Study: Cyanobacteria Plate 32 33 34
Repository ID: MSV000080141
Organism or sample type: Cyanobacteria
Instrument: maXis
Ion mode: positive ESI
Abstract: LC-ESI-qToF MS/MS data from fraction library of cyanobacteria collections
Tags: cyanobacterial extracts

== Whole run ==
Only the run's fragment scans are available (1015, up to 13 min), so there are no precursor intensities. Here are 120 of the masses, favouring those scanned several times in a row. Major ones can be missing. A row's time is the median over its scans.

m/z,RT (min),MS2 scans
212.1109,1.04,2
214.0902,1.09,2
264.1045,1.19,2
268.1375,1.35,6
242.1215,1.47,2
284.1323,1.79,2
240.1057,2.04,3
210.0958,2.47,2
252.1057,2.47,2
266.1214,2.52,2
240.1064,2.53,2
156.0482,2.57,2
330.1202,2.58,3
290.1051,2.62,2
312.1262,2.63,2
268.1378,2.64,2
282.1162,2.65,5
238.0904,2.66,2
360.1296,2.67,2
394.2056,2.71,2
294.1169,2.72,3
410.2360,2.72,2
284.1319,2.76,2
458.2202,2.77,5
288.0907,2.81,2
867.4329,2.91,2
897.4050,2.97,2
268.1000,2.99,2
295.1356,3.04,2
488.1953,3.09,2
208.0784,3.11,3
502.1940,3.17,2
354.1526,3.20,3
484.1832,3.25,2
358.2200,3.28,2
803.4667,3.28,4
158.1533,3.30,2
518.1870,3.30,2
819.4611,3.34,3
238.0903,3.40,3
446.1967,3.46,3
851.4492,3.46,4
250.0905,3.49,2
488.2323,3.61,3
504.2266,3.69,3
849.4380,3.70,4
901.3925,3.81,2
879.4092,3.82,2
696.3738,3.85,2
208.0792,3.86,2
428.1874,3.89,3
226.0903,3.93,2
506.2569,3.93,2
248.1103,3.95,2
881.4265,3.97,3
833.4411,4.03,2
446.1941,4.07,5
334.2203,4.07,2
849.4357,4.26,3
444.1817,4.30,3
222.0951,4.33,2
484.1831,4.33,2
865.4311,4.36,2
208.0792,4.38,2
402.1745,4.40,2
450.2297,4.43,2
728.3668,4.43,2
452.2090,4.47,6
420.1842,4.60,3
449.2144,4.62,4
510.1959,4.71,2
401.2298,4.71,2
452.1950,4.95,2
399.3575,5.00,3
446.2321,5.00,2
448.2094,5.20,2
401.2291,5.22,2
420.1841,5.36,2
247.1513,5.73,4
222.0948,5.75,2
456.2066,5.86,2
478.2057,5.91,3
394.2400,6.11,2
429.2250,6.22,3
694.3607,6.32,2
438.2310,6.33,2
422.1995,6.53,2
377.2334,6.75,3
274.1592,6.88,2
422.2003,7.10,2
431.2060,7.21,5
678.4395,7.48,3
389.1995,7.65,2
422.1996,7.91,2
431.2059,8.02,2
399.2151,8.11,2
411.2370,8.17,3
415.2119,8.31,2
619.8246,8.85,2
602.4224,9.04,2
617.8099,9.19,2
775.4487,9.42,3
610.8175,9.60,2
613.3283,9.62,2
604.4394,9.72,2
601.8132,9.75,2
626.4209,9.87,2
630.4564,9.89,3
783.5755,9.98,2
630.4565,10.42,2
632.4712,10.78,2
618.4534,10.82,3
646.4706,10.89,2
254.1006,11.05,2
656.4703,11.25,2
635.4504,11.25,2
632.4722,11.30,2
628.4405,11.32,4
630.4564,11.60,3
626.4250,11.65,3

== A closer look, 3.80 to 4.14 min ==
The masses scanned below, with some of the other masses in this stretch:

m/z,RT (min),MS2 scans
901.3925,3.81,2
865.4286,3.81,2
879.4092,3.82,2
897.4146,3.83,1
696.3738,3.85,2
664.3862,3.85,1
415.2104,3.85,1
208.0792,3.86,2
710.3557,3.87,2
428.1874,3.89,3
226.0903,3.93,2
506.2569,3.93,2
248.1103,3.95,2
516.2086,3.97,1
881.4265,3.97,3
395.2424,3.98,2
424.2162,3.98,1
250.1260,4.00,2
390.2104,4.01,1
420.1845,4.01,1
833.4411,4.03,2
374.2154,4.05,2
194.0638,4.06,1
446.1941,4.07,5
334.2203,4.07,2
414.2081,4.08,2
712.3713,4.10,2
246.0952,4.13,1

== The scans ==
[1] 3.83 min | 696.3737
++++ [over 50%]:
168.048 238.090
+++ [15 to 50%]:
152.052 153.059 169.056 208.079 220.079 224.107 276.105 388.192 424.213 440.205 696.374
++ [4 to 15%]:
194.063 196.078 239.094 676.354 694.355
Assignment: Unassigned.

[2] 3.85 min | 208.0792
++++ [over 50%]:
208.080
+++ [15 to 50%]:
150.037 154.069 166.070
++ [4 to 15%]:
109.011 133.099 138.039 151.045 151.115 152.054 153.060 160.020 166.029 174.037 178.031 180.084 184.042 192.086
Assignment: Best ion formula, uncertain: C11H14NOS+. A better scan would help confirm this.

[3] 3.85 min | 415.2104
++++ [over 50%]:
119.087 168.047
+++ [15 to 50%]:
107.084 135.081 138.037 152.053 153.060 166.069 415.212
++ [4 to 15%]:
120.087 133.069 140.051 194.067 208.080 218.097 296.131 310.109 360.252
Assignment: Best ion formula, uncertain: C24H31O6+. Some main peaks are unassigned, so the spectrum may be mixed.

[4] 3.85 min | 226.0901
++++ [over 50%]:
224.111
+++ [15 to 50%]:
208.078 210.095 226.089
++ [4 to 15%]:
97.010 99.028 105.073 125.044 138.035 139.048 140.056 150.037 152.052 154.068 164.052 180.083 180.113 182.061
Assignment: Best ion formula, uncertain: C11H16NO2S+. This ion alone may not settle the call.

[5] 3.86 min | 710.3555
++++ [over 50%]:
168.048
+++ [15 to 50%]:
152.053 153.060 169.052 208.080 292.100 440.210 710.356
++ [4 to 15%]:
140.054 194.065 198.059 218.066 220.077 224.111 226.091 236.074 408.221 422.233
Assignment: Tentative formulas, best first: C40H56NO6S2+ 0.08.

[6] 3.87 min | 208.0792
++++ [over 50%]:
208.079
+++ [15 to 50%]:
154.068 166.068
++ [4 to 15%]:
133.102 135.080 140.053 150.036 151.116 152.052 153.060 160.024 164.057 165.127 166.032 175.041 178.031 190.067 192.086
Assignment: Assigned ions: 190.067 C11H12NS+, 150.036 C8H8NS+. C11H14NOS+; most likely C11H13NOS as [M+H]+. No structure assigned.

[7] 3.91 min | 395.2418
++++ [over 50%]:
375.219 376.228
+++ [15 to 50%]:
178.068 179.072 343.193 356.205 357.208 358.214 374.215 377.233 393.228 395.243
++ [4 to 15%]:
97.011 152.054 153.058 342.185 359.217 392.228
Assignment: No annotation.

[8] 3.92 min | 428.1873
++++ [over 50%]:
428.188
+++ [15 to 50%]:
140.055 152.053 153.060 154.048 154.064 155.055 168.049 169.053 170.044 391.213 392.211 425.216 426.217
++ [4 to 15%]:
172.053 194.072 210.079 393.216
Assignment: Precursor loses HCl to 392.211.

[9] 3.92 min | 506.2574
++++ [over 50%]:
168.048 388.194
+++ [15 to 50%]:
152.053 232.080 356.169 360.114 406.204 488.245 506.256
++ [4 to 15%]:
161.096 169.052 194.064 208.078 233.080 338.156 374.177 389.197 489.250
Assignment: Precursor loses H2O to 488.245.

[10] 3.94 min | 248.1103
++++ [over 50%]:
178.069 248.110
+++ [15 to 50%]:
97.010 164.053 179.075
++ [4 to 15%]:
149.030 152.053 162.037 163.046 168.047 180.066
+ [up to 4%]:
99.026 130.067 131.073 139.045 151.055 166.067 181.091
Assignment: Assigned ions: 164.053 C9H10NS+, 162.037 C9H8NS+, 97.010 C5H5S+. Best ion formula, uncertain: C14H18NOS+.

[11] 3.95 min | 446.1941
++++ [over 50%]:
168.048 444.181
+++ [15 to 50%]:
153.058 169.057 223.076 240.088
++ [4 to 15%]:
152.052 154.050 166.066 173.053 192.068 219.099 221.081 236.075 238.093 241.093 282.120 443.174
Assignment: Low-mass fragments fit 154.050 C7H8NO3+.

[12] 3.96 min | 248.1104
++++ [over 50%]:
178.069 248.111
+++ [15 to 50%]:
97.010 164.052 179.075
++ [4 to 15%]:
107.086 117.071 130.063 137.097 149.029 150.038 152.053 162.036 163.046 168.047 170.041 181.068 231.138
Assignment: Assigned product ions: 164.052 C9H10NS+, 162.036 C9H8NS+, 97.010 C5H5S+. Best ion formula, uncertain: C14H18NOS+.

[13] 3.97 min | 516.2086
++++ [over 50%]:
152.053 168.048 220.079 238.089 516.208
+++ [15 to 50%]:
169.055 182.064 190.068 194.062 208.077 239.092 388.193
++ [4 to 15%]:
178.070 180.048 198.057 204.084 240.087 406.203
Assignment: Unknown.

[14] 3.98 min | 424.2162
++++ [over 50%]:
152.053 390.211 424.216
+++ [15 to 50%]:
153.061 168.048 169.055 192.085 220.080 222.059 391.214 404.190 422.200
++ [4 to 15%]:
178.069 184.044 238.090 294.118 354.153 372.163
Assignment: Tentative formulas, best first: C22H34NO5S+ 0.57. The first would be C22H33NO5S as [M+H]+. If C22H34NO5S+: peaks explained: 294.118 C15H20NO3S+, 222.059 C11H12NO2S+, 220.080 C12H14NOS+, 192.085 C11H14NS+.

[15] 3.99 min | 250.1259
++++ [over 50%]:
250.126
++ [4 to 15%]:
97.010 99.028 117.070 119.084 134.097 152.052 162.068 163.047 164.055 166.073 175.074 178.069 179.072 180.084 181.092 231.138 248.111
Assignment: Low-mass fragments fit 134.097 C9H12N+, 117.070 C9H9+.

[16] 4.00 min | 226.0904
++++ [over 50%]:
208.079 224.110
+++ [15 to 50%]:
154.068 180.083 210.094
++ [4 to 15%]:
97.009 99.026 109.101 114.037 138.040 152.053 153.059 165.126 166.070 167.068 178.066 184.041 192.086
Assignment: Low-mass fragments fit 109.101 C8H13+.

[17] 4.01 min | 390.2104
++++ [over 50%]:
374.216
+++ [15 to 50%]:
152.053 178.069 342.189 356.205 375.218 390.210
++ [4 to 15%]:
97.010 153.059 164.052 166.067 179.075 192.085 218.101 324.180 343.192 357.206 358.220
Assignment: Best ion formula, uncertain: C22H32NO3S+.

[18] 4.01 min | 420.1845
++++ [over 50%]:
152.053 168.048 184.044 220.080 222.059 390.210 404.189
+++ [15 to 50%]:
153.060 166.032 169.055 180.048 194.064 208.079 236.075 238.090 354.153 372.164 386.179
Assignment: Assigned product ions: 222.059 C11H12NO2S+, 220.080 C12H14NOS+, 184.044 C8H10NO2S+. Best ion formula, uncertain: C22H30NO5S+.

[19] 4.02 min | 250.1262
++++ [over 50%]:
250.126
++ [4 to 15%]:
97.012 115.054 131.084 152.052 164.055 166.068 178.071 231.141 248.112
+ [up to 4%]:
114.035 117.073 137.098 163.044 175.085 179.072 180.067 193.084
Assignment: Low-mass fragments fit 115.054 C9H7+.

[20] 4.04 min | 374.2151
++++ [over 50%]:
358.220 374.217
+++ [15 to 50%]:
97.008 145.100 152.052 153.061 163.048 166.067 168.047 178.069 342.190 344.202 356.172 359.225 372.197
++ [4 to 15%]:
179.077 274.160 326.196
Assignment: Precursor loses CH2O to 344.202, CH4O to 342.190.

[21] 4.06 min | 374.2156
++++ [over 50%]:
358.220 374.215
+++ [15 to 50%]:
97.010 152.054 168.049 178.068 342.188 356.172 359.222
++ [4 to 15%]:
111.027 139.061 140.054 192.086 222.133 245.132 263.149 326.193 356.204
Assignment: Best ion formula, uncertain: C22H32NO2S+. This ion alone may not settle the call.

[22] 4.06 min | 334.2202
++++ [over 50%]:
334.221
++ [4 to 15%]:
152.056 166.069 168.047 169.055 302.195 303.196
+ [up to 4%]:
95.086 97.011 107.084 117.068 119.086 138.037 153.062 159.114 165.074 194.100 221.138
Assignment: Best ion formula, uncertain: C20H32NOS+.
Chance of each structure:
CCCC(CCC(C)=CC=CCCC=Cc1csc(C)n1)OC as [M+H]+ 29%
CC(=CC(C)C(C)C(C)=Cc1csc(C)n1)CCCC(C)C=O as [M+H]+ 13%
CCC(O)C(C)CCCC(C)=CCC(O)C(C)=Cc1csc(C)n1 as [M+H-H2O]+ 4%
other 54%

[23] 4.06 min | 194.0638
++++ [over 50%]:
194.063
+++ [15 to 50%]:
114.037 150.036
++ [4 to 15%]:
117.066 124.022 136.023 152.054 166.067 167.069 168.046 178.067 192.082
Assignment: Low-mass fragments fit 117.066 C4H9N2O2+.

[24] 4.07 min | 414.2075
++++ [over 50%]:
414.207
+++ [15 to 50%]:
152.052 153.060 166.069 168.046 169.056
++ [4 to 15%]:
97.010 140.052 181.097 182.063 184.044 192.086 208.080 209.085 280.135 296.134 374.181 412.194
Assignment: No annotation.

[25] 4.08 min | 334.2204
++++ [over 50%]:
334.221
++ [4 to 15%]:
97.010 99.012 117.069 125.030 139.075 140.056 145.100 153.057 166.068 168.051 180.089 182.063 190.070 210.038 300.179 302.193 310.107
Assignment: Tentative formulas, best first: C20H32NOS+ 0.17. Precursor loses CH4O to 302.193. Low-mass fragments fit 117.069 C9H9+.

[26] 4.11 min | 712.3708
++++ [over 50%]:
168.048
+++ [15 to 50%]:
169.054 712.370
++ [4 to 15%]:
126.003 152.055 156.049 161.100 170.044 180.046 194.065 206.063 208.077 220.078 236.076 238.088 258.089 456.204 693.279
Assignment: Tentative formulas, best first: C36H58NO11S+ 0.21.

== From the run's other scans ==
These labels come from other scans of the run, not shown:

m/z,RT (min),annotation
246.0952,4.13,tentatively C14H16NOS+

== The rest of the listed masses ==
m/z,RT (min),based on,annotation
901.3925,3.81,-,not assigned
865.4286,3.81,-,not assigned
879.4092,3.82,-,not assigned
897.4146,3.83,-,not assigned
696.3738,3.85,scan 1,not assigned
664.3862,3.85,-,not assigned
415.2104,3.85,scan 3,tentatively C24H31O6+ (the spectrum may be mixed)
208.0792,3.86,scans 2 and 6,probably C11H13NOS [M+H]+
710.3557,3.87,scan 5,not assigned
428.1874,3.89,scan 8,not assigned
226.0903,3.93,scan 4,tentatively C11H16NO2S+
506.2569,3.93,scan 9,not assigned
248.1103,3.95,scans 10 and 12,tentatively C14H18NOS+
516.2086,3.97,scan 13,not assigned
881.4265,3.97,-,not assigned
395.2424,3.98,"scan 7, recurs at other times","not assigned (perhaps background, or a peak's tail)"
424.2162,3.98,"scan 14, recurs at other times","not assigned (perhaps background, or a peak's tail)"
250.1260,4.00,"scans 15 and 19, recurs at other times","not assigned (perhaps background, or a peak's tail)"
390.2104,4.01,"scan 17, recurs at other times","tentatively C22H32NO3S+ (perhaps background, or a peak's tail)"
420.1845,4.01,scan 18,tentatively C22H30NO5S+
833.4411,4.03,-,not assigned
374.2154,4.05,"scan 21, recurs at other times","tentatively C22H32NO2S+ (perhaps background, or a peak's tail)"
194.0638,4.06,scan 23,not assigned
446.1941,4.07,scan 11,not assigned
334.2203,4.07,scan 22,tentatively C20H32NOS+
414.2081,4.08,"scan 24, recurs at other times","not assigned (perhaps background, or a peak's tail)"
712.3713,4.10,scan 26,not assigned